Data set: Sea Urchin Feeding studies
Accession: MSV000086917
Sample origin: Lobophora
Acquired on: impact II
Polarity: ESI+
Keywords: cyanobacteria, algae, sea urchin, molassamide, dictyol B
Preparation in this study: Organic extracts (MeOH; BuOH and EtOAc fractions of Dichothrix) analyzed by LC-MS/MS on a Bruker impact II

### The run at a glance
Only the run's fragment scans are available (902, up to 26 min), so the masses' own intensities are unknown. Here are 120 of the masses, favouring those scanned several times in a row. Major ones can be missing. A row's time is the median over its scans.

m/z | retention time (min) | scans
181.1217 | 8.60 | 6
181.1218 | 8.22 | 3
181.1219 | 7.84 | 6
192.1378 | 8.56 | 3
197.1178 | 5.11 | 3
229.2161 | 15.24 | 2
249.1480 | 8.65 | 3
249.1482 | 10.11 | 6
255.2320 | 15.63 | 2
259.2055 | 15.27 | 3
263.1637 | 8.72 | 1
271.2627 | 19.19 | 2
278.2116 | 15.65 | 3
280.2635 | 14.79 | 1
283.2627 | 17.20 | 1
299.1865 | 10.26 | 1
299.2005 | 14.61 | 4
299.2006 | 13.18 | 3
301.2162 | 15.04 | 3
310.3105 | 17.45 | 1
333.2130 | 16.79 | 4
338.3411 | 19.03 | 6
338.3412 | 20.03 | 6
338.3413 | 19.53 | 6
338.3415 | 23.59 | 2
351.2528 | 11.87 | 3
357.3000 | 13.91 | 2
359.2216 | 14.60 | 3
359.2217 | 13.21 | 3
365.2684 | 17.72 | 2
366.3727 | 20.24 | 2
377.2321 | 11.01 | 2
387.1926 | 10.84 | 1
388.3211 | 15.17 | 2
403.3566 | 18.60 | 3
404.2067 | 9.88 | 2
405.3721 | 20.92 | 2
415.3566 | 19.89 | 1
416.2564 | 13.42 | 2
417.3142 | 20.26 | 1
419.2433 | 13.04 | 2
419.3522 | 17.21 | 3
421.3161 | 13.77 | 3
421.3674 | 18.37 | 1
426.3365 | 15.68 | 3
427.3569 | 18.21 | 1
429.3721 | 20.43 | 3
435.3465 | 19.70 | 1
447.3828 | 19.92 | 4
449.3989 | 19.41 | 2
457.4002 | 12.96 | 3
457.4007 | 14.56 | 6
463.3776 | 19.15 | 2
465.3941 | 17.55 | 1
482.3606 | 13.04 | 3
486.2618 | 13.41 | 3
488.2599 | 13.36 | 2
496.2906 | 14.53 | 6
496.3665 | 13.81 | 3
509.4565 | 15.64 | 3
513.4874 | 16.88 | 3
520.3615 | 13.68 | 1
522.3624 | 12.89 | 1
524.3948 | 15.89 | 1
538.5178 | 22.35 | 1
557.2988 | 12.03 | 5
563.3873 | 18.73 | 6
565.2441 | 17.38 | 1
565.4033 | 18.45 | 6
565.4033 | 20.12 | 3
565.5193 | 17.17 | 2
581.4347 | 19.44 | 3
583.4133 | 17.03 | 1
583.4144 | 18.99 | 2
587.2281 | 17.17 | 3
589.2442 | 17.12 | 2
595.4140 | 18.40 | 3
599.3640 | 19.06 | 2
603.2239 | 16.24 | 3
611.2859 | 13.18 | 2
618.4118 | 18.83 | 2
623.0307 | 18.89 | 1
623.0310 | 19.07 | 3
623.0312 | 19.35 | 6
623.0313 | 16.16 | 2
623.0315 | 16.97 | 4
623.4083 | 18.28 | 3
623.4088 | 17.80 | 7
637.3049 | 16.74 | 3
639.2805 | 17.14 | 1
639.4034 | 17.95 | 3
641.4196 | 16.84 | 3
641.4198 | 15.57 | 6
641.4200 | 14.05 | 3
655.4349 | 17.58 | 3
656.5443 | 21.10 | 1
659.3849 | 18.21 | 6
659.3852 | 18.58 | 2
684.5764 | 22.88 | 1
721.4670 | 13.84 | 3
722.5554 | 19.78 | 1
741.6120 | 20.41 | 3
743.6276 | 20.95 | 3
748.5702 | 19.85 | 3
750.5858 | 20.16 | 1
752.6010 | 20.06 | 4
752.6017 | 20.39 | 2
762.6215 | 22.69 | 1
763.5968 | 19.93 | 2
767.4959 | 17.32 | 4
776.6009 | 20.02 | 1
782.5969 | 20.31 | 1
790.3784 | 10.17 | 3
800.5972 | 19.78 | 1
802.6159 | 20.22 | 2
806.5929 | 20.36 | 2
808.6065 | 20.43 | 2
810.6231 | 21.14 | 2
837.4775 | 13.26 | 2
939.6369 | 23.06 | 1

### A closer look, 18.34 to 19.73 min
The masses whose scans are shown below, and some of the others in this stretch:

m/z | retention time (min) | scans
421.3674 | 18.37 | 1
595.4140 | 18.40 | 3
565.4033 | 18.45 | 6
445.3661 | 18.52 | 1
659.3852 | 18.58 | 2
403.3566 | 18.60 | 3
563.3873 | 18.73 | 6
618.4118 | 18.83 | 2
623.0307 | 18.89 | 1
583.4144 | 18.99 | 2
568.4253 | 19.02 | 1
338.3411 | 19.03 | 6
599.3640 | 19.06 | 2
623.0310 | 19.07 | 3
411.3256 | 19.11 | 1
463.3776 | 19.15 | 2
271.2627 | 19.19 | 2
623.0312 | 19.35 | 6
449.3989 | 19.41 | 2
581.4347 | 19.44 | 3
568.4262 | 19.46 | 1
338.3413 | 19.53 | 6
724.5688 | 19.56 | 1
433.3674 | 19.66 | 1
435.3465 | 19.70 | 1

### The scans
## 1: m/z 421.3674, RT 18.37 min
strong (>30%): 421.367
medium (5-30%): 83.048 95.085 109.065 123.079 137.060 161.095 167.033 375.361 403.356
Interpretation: Ion formula C27H49O3+; adduct and structure open.
Fragment ions:
- 95.085 C7H11+
- 109.065 C7H9O+
- 123.079 C8H11O+
- 137.060 C8H9O2+
- 161.095 C11H13O+
- 375.361 C26H47O+ loss of CH2O2
- 403.356 C27H47O2+ loss of H2O
- 421.367 precursor

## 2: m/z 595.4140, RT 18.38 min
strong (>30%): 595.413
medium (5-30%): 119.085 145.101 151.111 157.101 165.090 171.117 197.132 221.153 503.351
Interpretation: Ranked ion formulas (unconfirmed): C41H55O3+, score 0.74. The first would be C41H54O3 as [M+H]+. Assuming C41H55O3+: assigned product ions: 503.351 C34H47O3+, 221.153 C14H21O2+, 197.132 C15H17+, 171.117 C13H15+, 165.090 C10H13O2+, 157.101 C12H13+, 151.111 C10H15O+, 145.101 C11H13+, 119.085 C9H11+. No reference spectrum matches.

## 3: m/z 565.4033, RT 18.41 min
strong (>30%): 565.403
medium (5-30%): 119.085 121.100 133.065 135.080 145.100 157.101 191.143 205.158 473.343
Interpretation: Canthaxanthin (Euglenanone), CC(C=CC=C(C)C=CC1=C(C)C(=O)CCC1(C)C)=CC=CC=C(C)C=CC=C(C)C=CC1=C(C)C(=O)CCC1(C)C or a close isomer (C40H52O2, [M+H]+). Class: Prenol lipids.
Fragment ions:
- 119.085 C9H11+
- 121.100 C9H13+
- 133.065 C9H9O+
- 135.080 C9H11O+
- 145.100 C11H13+
- 157.101 C12H13+
- 191.143 C13H19O+
- 205.158 C14H21O+
- 565.403 precursor
Chance of each structure for C40H52O2 [M+H]+:
- Canthaxanthin (Euglenanone), CC(C=CC=C(C)C=CC1=C(C)C(=O)CCC1(C)C)=CC=CC=C(C)C=CC=C(C)C=CC1=C(C)C(=O)CCC1(C)C 0.31
- CC(C=CC=C(C)C=CC1=CC(=O)C(C)CC1(C)C)=CC=CC=C(C)C=CC=C(C)C=CC1=C(C)C(=O)CCC1(C)C 0.06
- CC(C=CC=C(C)C=CC1=C(C)CC(=O)CC1(C)C)=CC=CC=C(C)C=CC=C(C)C=CC1=C(C)CC(=O)CC1(C)C 0.05
- CC(=O)C1=C(C=CC(C)=CC=CC(C)=CC=CC=C(C)C=CC=C(C)C=CC2=C(C(C)=O)CCC2(C)C)C(C)(C)CC1 0.04
- not listed 0.54

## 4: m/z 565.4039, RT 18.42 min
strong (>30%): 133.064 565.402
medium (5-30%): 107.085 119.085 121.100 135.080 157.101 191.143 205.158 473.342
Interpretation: Canthaxanthin (Euglenanone), CC(C=CC=C(C)C=CC1=C(C)C(=O)CCC1(C)C)=CC=CC=C(C)C=CC=C(C)C=CC1=C(C)C(=O)CCC1(C)C or a close isomer (C40H52O2, [M+H]+). Class: Prenol lipids.
Fragment ions:
- 107.085 C8H11+
- 119.085 C9H11+
- 121.100 C9H13+
- 133.064 C9H9O+
- 135.080 C9H11O+
- 157.101 C12H13+
- 191.143 C13H19O+
- 205.158 C14H21O+
- 473.342 C33H45O2+ loss of C7H8
- 565.402 precursor
Chance of each structure for C40H52O2 [M+H]+:
- Canthaxanthin (Euglenanone), CC(C=CC=C(C)C=CC1=C(C)C(=O)CCC1(C)C)=CC=CC=C(C)C=CC=C(C)C=CC1=C(C)C(=O)CCC1(C)C 0.31
- CC(C=CC=C(C)C=CC1=CC(=O)C(C)CC1(C)C)=CC=CC=C(C)C=CC=C(C)C=CC1=C(C)C(=O)CCC1(C)C 0.06
- CC(C=CC=C(C)C=CC1=C(C)CC(=O)CC1(C)C)=CC=CC=C(C)C=CC=C(C)C=CC1=C(C)CC(=O)CC1(C)C 0.05
- CC(=O)C1=C(C=CC(C)=CC=CC(C)=CC=CC=C(C)C=CC=C(C)C=CC2=C(C(C)=O)CCC2(C)C)C(C)(C)CC1 0.04
- not listed 0.54

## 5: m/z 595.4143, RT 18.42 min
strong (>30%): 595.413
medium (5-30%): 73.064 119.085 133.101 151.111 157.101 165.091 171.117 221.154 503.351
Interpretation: Ranked ion formulas (unconfirmed): C41H55O3+, score 0.57. The first would be C41H54O3 as [M+H]+. Assuming C41H55O3+: peaks explained: 503.351 C34H47O3+, 221.154 C14H21O2+, 171.117 C13H15+, 165.091 C10H13O2+, 157.101 C12H13+, 151.111 C10H15O+, 133.101 C10H13+, 119.085 C9H11+, 73.064 C4H9O+. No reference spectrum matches. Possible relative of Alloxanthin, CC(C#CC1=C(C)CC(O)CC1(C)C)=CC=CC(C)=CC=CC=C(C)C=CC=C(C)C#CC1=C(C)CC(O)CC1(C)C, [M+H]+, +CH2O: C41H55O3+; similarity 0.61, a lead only.

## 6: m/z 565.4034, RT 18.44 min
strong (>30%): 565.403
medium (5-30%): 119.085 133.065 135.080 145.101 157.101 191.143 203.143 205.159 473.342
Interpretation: Canthaxanthin (Euglenanone), CC(C=CC=C(C)C=CC1=C(C)C(=O)CCC1(C)C)=CC=CC=C(C)C=CC=C(C)C=CC1=C(C)C(=O)CCC1(C)C or a close isomer (C40H52O2, [M+H]+). Class: Prenol lipids.
Fragment ions:
- 119.085 C9H11+
- 133.065 C9H9O+
- 135.080 C9H11O+
- 145.101 C11H13+
- 157.101 C12H13+
- 191.143 C13H19O+
- 203.143 C14H19O+
- 205.159 C14H21O+
- 473.342 C33H45O2+ loss of C7H8
- 565.403 precursor
Chance of each structure for C40H52O2 [M+H]+:
- Canthaxanthin (Euglenanone), CC(C=CC=C(C)C=CC1=C(C)C(=O)CCC1(C)C)=CC=CC=C(C)C=CC=C(C)C=CC1=C(C)C(=O)CCC1(C)C 0.31
- CC(C=CC=C(C)C=CC1=CC(=O)C(C)CC1(C)C)=CC=CC=C(C)C=CC=C(C)C=CC1=C(C)C(=O)CCC1(C)C 0.06
- CC(C=CC=C(C)C=CC1=C(C)CC(=O)CC1(C)C)=CC=CC=C(C)C=CC=C(C)C=CC1=C(C)CC(=O)CC1(C)C 0.05
- CC(=O)C1=C(C=CC(C)=CC=CC(C)=CC=CC=C(C)C=CC=C(C)C=CC2=C(C(C)=O)CCC2(C)C)C(C)(C)CC1 0.04
- not listed 0.54

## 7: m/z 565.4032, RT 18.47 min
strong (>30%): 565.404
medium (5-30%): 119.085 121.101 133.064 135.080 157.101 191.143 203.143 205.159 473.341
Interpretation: Tentative: Canthaxanthin (Euglenanone) (C40H52O2, [M+H]+), CC(C=CC=C(C)C=CC1=C(C)C(=O)CCC1(C)C)=CC=CC=C(C)C=CC=C(C)C=CC1=C(C)C(=O)CCC1(C)C, or a close isomer. Class: Prenol lipids.
Fragment ions:
- 119.085 C9H11+
- 121.101 C9H13+
- 133.064 C9H9O+
- 157.101 C12H13+
- 191.143 C13H19O+
- 203.143 C14H19O+
- 565.404 precursor

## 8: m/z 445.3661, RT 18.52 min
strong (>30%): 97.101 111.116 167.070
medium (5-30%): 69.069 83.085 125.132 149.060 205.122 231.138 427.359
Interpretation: Best ion formula, uncertain: C29H49O3+.
Fragment ions:
- 69.069 C5H9+
- 83.085 C6H11+
- 97.101 C7H13+
- 111.116 C8H15+
- 125.132 C9H17+
- 149.060 C9H9O2+
- 167.070 C9H11O3+
- 205.122 C13H17O2+
- 231.138 C15H19O2+

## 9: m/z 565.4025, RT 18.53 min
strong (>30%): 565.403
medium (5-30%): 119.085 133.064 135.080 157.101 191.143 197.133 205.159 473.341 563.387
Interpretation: Canthaxanthin (Euglenanone), CC(C=CC=C(C)C=CC1=C(C)C(=O)CCC1(C)C)=CC=CC=C(C)C=CC=C(C)C=CC1=C(C)C(=O)CCC1(C)C or a close isomer (C40H52O2, [M+H]+). Class: Prenol lipids.
Fragment ions:
- 119.085 C9H11+
- 133.064 C9H9O+
- 135.080 C9H11O+
- 157.101 C12H13+
- 191.143 C13H19O+
- 197.133 C15H17+
- 205.159 C14H21O+
- 473.341 C33H45O2+ loss of C7H8
- 565.403 precursor
Chance of each structure for C40H52O2 [M+H]+:
- Canthaxanthin (Euglenanone), CC(C=CC=C(C)C=CC1=C(C)C(=O)CCC1(C)C)=CC=CC=C(C)C=CC=C(C)C=CC1=C(C)C(=O)CCC1(C)C 0.31
- CC(C=CC=C(C)C=CC1=CC(=O)C(C)CC1(C)C)=CC=CC=C(C)C=CC=C(C)C=CC1=C(C)C(=O)CCC1(C)C 0.06
- CC(C=CC=C(C)C=CC1=C(C)CC(=O)CC1(C)C)=CC=CC=C(C)C=CC=C(C)C=CC1=C(C)CC(=O)CC1(C)C 0.05
- CC(=O)C1=C(C=CC(C)=CC=CC(C)=CC=CC=C(C)C=CC=C(C)C=CC2=C(C(C)=O)CCC2(C)C)C(C)(C)CC1 0.04
- not listed 0.54

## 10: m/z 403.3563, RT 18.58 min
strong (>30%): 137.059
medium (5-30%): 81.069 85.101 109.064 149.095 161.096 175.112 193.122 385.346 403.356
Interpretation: Ion formula C27H47O2+; adduct and structure open. Class: Prenol lipids.
Fragment ions:
- 81.069 C6H9+
- 85.101 C6H13+
- 109.064 C7H9O+
- 137.059 C8H9O2+
- 149.095 C10H13O+
- 161.096 C11H13O+
- 175.112 C12H15O+
- 193.122 C12H17O2+
- 385.346 C27H45O+ loss of H2O
- 403.356 precursor

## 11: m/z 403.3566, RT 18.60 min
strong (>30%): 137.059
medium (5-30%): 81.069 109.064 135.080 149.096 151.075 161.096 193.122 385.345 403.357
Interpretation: Ion formula C27H47O2+; adduct and structure open. Class: Prenol lipids.
Fragment ions:
- 81.069 C6H9+
- 109.064 C7H9O+
- 135.080 C9H11O+
- 137.059 C8H9O2+
- 149.096 C10H13O+
- 151.075 C9H11O2+
- 161.096 C11H13O+
- 193.122 C12H17O2+
- 385.345 C27H45O+ loss of H2O
- 403.357 precursor

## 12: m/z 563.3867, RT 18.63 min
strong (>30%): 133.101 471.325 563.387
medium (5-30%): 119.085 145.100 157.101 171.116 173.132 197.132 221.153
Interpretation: Ion C40H51O2+, likely [M+H]+ of C40H50O2; structure open. Class: Prenol lipids.
Fragment ions:
- 119.085 C9H11+
- 133.101 C10H13+
- 145.100 C11H13+
- 157.101 C12H13+
- 171.116 C13H15+
- 173.132 C13H17+
- 197.132 C15H17+
- 221.153 C14H21O2+
- 471.325 C33H43O2+ loss of C7H8
- 563.387 precursor

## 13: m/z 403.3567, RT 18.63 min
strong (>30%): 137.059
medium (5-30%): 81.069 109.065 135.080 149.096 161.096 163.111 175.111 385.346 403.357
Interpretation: Ion formula C27H47O2+; adduct and structure open. Class: Prenol lipids.
Fragment ions:
- 81.069 C6H9+
- 109.065 C7H9O+
- 135.080 C9H11O+
- 137.059 C8H9O2+
- 149.096 C10H13O+
- 161.096 C11H13O+
- 163.111 C11H15O+
- 175.111 C12H15O+
- 385.346 C27H45O+ loss of H2O
- 403.357 precursor

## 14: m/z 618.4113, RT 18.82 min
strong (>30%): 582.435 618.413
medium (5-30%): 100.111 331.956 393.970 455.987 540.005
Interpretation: Mass differences fit HCl to 582.435. Small ions: 100.111 C6H14N+. No confident formula. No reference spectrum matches.

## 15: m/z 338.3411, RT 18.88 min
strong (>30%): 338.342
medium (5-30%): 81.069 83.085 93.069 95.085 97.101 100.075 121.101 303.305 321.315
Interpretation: Level 3: C22H43NO | [M+H]+ | FA 22:1 amide or isomer. (fatty acid amide).
Fragment ions:
- 81.069 C6H9+
- 83.085 C6H11+
- 93.069 C7H9+
- 95.085 C7H11+
- 97.101 C7H13+
- 100.075 C5H10NO+
- 121.101 C9H13+
- 303.305 C22H39+ loss of H2O + NH3
- 321.315 C22H41O+ loss of NH3
- 338.342 precursor

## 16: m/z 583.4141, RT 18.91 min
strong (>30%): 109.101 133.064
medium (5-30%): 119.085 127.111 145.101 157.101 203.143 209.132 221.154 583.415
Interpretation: Ion formula C40H55O3+; adduct and structure open. Class: Prenol lipids.
Fragment ions:
- 109.101 C8H13+
- 119.085 C9H11+
- 127.111 C8H15O+
- 133.064 C9H9O+
- 145.101 C11H13+
- 157.101 C12H13+
- 203.143 C14H19O+
- 209.132 C16H17+
- 221.154 C14H21O2+
- 583.415 precursor

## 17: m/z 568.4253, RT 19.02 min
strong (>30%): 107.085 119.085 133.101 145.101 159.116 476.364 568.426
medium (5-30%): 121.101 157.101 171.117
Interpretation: Small ions: 171.117 C13H15+, 159.116 C12H15+, 157.101 C12H13+, 145.101 C11H13+, 133.101 C10H13+, 121.101 C9H13+, 119.085 C9H11+, 107.085 C8H11+. Ranked ion formulas (unconfirmed): C38H54N3O+, score 0.29. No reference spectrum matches.

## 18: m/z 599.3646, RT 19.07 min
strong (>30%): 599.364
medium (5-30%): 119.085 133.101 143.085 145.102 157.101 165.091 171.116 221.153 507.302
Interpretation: Small ions: 171.116 C13H15+, 157.101 C12H13+, 145.102 C11H13+, 143.085 C11H11+, 133.101 C10H13+, 119.085 C9H11+. Ranked ion formulas (unconfirmed): C29H51N4O9+, score 0.13. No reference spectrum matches.

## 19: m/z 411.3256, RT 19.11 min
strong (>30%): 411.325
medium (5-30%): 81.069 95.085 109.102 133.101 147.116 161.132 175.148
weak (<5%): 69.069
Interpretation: Ion formula C28H43O2+; adduct and structure open. Class: Steroids and steroid derivatives.
Fragment ions:
- 81.069 C6H9+
- 95.085 C7H11+
- 109.102 C8H13+
- 133.101 C10H13+
- 147.116 C11H15+
- 161.132 C12H17+
- 175.148 C13H19+
- 411.325 precursor

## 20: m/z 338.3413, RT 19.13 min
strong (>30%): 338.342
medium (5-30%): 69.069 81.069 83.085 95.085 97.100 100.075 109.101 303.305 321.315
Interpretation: C22H43NO, [M+H]+: FA 22:1 amide or an isomer (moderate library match). (fatty acid amide).
Fragment ions:
- 69.069 C5H9+
- 81.069 C6H9+
- 83.085 C6H11+
- 95.085 C7H11+
- 97.100 C7H13+
- 100.075 C5H10NO+
- 109.101 C8H13+
- 303.305 C22H39+ loss of H2O + NH3
- 321.315 C22H41O+ loss of NH3
- 338.342 precursor

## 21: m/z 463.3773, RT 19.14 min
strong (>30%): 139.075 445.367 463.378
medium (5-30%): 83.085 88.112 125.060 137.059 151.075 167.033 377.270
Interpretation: Ion formula C29H51O4+; adduct and structure open.
Fragment ions:
- 83.085 C6H11+
- 125.060 C7H9O2+
- 137.059 C8H9O2+
- 139.075 C8H11O2+
- 151.075 C9H11O2+
- 167.033 C8H7O4+
- 377.270 C23H37O4+ loss of C6H14
- 445.367 C29H49O3+ loss of H2O
- 463.378 precursor

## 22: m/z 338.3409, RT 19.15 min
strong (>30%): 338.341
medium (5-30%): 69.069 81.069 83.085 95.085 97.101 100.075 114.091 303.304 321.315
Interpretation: C22H43NO, [M+H]+: FA 22:1 amide or an isomer (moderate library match). Compound class: fatty acid amide.
Fragment ions:
- 69.069 C5H9+
- 81.069 C6H9+
- 83.085 C6H11+
- 95.085 C7H11+
- 97.101 C7H13+
- 100.075 C5H10NO+
- 114.091 C6H12NO+
- 303.304 C22H39+ loss of H2O + NH3
- 321.315 C22H41O+ loss of NH3
- 338.341 precursor

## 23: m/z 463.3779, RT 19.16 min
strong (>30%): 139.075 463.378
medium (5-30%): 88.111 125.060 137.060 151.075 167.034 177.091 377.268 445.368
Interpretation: Ion C29H51O4+, likely [M+H]+ of C29H50O4; structure open.
Fragment ions:
- 125.060 C7H9O2+
- 137.060 C8H9O2+
- 139.075 C8H11O2+
- 151.075 C9H11O2+
- 167.034 C8H7O4+
- 177.091 C11H13O2+
- 377.268 C23H37O4+ loss of C6H14
- 445.368 C29H49O3+ loss of H2O
- 463.378 precursor
Chance of each structure for C29H50O4 [M+H]+:
- 6-henicosyl-2,4-dihydroxy-3-methylbenzoic acid, CCCCCCCCCCCCCCCCCCCCCc1cc(O)c(C)c(O)c1C(=O)O 0.10
- Alpha-Tocospiro A, CC(=O)C1(O)C(C)=C(C)C(=O)C12CCC(C)(CCCC(C)CCCC(C)CCCC(C)C)O2 0.05
- CCCCCCCCCCCCCCCCCCCCCc1cc(OC)cc(O)c1C(=O)O (in silico) 0.04
- not listed 0.81

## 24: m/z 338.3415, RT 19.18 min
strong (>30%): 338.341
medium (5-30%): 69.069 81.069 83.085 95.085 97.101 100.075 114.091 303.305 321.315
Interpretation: [M+H]+ of C22H43NO. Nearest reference: FA 22:1 amide; the fit is partial. Belongs to fatty acid amide.
Fragment ions:
- 69.069 C5H9+
- 81.069 C6H9+
- 83.085 C6H11+
- 95.085 C7H11+
- 97.101 C7H13+
- 100.075 C5H10NO+
- 114.091 C6H12NO+
- 303.305 C22H39+ loss of H2O + NH3
- 321.315 C22H41O+ loss of NH3
- 338.341 precursor

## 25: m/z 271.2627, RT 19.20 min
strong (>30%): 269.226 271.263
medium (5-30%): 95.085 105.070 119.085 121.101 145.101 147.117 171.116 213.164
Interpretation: Ion formula C17H35O2+; adduct and structure open. This scan alone may not settle the call.

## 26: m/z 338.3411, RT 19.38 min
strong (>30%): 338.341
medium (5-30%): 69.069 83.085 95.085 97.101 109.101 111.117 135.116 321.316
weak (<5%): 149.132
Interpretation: Tentative: FA 22:1 amide (C22H43NO, [M+H]+). Compound class: fatty acid amide.
Fragment ions:
- 69.069 C5H9+
- 83.085 C6H11+
- 95.085 C7H11+
- 97.101 C7H13+
- 109.101 C8H13+
- 111.117 C8H15+
- 135.116 C10H15+
- 149.132 C11H17+
- 321.316 C22H41O+ loss of NH3
- 338.341 precursor

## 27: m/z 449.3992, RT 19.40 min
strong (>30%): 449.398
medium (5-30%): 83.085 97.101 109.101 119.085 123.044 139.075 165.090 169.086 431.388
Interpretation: Ion formula C29H53O3+; adduct and structure open.
Fragment ions:
- 83.085 C6H11+
- 97.101 C7H13+
- 109.101 C8H13+
- 119.085 C9H11+
- 123.044 C7H7O2+
- 139.075 C8H11O2+
- 165.090 C10H13O2+
- 169.086 C9H13O3+
- 431.388 C29H51O2+ loss of H2O
- 449.398 precursor

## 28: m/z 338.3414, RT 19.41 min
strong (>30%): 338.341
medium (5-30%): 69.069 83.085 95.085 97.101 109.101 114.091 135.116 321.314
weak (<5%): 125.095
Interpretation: Level 3: C22H43NO | [M+H]+ | FA 22:1 amide or isomer. (fatty acid amide).
Fragment ions:
- 69.069 C5H9+
- 83.085 C6H11+
- 95.085 C7H11+
- 97.101 C7H13+
- 109.101 C8H13+
- 114.091 C6H12NO+
- 135.116 C10H15+
- 321.314 C22H41O+ loss of NH3
- 338.341 precursor

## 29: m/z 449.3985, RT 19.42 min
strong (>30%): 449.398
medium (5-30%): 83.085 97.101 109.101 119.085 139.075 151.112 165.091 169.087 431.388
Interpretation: Ion formula C29H53O3+; adduct and structure open.
Fragment ions:
- 83.085 C6H11+
- 97.101 C7H13+
- 109.101 C8H13+
- 119.085 C9H11+
- 139.075 C8H11O2+
- 151.112 C10H15O+
- 165.091 C10H13O2+
- 169.087 C9H13O3+
- 431.388 C29H51O2+ loss of H2O
- 449.398 precursor

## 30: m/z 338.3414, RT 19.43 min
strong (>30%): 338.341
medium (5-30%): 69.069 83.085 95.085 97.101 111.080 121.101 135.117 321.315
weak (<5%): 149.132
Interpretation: Ion formula C22H44NO+; adduct and structure open. Class: Fatty Acyls.
Fragment ions:
- 69.069 C5H9+
- 83.085 C6H11+
- 95.085 C7H11+
- 97.101 C7H13+
- 111.080 C7H11O+
- 121.101 C9H13+
- 135.117 C10H15+
- 149.132 C11H17+
- 321.315 C22H41O+ loss of NH3
- 338.341 precursor

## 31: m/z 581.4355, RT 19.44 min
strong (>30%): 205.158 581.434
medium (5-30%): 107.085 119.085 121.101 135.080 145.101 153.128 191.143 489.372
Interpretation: Ranked ion formulas (unconfirmed): C41H57O2+, score 0.86. Assuming C41H57O2+: peaks explained: 489.372 C34H49O2+, 205.158 C14H21O+, 191.143 C13H19O+, 153.128 C10H17O+, 145.101 C11H13+, 135.080 C9H11O+, 121.101 C9H13+, 119.085 C9H11+, 107.085 C8H11+. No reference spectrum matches.

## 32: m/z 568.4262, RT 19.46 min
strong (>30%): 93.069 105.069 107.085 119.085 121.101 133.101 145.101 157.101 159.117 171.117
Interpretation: Small ions: 171.117 C13H15+, 159.117 C12H15+, 157.101 C12H13+, 145.101 C11H13+, 133.101 C10H13+, 121.101 C9H13+, 119.085 C9H11+, 107.085 C8H11+, 105.069 C8H9+, 93.069 C7H9+. Ranked ion formulas (unconfirmed): C38H54N3O+, score 0.35. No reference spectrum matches.

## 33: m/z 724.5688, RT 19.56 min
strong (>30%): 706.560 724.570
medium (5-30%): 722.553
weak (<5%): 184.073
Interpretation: Best ion formula, uncertain: C40H79NNaO8+.
Fragment ions:
- 706.560 C40H77NNaO7+ loss of H2O
- 724.570 precursor

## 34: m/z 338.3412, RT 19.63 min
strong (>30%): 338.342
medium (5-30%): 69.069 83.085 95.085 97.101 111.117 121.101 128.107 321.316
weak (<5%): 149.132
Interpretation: Lipid FA 22:1 amide (C22H43NO, [M+H]+); chains and positions are not fixed.
Fragment ions:
- 69.069 C5H9+
- 83.085 C6H11+
- 95.085 C7H11+
- 97.101 C7H13+
- 111.117 C8H15+
- 121.101 C9H13+
- 128.107 C7H14NO+
- 149.132 C11H17+
- 321.316 C22H41O+ loss of NH3
- 338.342 precursor

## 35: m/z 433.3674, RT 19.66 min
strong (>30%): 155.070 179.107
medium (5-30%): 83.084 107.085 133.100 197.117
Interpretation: Best ion formula, uncertain: C28H49O3+.
Fragment ions:
- 107.085 C8H11+
- 133.100 C10H13+
- 155.070 C8H11O3+
- 179.107 C11H15O2+
- 197.117 C11H17O3+

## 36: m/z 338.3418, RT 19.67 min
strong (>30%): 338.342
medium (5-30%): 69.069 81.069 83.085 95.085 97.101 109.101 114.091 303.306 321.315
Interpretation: C22H43NO, [M+H]+: FA 22:1 amide or an isomer (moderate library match). Class: fatty acid amide.
Fragment ions:
- 69.069 C5H9+
- 81.069 C6H9+
- 83.085 C6H11+
- 95.085 C7H11+
- 97.101 C7H13+
- 109.101 C8H13+
- 114.091 C6H12NO+
- 321.315 C22H41O+ loss of NH3
- 338.342 precursor

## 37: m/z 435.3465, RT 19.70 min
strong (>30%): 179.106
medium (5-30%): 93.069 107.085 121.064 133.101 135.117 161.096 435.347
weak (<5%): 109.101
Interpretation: Ion formula C27H47O4+; adduct and structure open.
Fragment ions:
- 93.069 C7H9+
- 107.085 C8H11+
- 121.064 C8H9O+
- 133.101 C10H13+
- 135.117 C10H15+
- 161.096 C11H13O+
- 179.106 C11H15O2+
- 435.347 precursor

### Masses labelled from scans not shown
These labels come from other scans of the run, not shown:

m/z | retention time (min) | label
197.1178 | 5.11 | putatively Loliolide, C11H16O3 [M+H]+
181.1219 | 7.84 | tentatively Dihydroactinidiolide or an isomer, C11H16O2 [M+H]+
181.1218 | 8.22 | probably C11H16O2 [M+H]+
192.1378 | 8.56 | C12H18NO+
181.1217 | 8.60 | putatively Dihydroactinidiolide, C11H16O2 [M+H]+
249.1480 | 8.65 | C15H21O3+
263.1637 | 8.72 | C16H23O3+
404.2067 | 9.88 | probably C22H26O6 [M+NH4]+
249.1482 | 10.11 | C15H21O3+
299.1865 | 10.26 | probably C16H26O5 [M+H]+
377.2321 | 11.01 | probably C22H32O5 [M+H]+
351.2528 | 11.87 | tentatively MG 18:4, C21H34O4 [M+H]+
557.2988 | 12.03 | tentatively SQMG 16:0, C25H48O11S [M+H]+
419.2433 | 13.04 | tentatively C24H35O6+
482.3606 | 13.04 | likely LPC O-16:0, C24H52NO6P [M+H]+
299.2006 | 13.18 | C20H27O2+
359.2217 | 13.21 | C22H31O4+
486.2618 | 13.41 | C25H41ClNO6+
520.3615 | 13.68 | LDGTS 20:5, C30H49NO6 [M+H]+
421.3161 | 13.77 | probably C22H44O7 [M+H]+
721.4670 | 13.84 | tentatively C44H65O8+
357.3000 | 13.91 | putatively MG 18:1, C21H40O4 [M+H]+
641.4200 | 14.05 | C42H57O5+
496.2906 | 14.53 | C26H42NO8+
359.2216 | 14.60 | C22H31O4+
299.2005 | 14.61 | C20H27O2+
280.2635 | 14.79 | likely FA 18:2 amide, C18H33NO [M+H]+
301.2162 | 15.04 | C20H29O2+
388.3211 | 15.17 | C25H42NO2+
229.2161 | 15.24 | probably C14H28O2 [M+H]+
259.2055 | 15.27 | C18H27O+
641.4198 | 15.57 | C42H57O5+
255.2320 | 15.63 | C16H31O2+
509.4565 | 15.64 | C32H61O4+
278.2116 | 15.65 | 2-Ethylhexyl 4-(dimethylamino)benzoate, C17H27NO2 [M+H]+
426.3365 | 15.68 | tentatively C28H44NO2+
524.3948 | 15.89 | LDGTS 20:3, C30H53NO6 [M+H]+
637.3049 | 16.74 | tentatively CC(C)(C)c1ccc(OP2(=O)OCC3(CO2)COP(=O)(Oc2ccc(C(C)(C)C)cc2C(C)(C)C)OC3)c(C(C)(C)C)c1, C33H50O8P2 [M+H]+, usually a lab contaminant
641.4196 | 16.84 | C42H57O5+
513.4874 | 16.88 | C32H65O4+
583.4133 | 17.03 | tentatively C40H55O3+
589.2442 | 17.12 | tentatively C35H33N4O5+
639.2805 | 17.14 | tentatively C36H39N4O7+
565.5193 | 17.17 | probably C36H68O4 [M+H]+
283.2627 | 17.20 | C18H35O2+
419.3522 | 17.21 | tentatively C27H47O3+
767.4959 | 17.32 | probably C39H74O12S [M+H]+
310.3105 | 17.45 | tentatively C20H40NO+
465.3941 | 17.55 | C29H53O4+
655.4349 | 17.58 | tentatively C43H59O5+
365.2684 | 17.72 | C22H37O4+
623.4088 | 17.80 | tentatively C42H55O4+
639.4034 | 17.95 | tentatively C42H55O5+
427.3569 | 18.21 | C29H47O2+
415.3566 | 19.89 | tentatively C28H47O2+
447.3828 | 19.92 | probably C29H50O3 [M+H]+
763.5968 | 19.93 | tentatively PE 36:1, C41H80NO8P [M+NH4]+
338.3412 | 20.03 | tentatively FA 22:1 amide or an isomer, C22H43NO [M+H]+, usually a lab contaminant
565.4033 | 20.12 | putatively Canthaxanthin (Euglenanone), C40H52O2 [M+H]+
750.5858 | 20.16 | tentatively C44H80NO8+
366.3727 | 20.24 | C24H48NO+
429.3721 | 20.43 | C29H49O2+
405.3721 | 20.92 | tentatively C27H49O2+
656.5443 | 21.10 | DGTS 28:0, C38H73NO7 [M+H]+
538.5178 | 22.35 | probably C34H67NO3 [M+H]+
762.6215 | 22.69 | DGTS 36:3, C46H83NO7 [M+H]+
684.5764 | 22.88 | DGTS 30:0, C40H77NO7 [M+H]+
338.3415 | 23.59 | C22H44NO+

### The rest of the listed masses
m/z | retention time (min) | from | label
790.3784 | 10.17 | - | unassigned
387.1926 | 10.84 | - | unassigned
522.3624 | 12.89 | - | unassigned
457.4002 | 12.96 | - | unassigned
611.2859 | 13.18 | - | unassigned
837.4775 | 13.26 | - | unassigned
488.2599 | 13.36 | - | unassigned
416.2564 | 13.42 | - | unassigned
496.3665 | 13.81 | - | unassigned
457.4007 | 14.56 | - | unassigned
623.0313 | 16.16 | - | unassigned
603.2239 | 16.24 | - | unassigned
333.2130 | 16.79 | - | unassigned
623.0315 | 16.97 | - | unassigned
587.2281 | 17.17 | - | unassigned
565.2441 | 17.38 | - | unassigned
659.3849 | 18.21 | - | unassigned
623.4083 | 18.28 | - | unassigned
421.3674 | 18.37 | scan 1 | C27H49O3+
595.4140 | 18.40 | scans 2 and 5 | unassigned
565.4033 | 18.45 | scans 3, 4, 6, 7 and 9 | Canthaxanthin (Euglenanone) or an isomer, C40H52O2 [M+H]+
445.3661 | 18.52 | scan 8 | tentatively C29H49O3+
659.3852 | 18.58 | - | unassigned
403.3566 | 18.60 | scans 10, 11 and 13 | C27H47O2+
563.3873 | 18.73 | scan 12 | probably C40H50O2 [M+H]+
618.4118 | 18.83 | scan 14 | unassigned
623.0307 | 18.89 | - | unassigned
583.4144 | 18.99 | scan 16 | C40H55O3+
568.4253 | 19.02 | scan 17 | unassigned
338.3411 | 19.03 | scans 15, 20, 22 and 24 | tentatively FA 22:1 amide or an isomer, C22H43NO [M+H]+, usually a lab contaminant
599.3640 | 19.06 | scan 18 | unassigned
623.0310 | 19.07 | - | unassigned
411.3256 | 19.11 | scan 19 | C28H43O2+
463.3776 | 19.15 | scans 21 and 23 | probably C29H50O4 [M+H]+
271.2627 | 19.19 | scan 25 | probably C17H35O2+
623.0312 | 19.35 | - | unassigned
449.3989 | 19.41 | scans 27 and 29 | C29H53O3+
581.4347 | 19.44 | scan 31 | unassigned
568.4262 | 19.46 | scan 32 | unassigned
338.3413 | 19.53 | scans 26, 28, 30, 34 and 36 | FA 22:1 amide, C22H43NO [M+H]+, usually a lab contaminant
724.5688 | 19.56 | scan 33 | tentatively C40H79NNaO8+
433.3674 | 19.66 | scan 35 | tentatively C28H49O3+
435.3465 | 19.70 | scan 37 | C27H47O4+
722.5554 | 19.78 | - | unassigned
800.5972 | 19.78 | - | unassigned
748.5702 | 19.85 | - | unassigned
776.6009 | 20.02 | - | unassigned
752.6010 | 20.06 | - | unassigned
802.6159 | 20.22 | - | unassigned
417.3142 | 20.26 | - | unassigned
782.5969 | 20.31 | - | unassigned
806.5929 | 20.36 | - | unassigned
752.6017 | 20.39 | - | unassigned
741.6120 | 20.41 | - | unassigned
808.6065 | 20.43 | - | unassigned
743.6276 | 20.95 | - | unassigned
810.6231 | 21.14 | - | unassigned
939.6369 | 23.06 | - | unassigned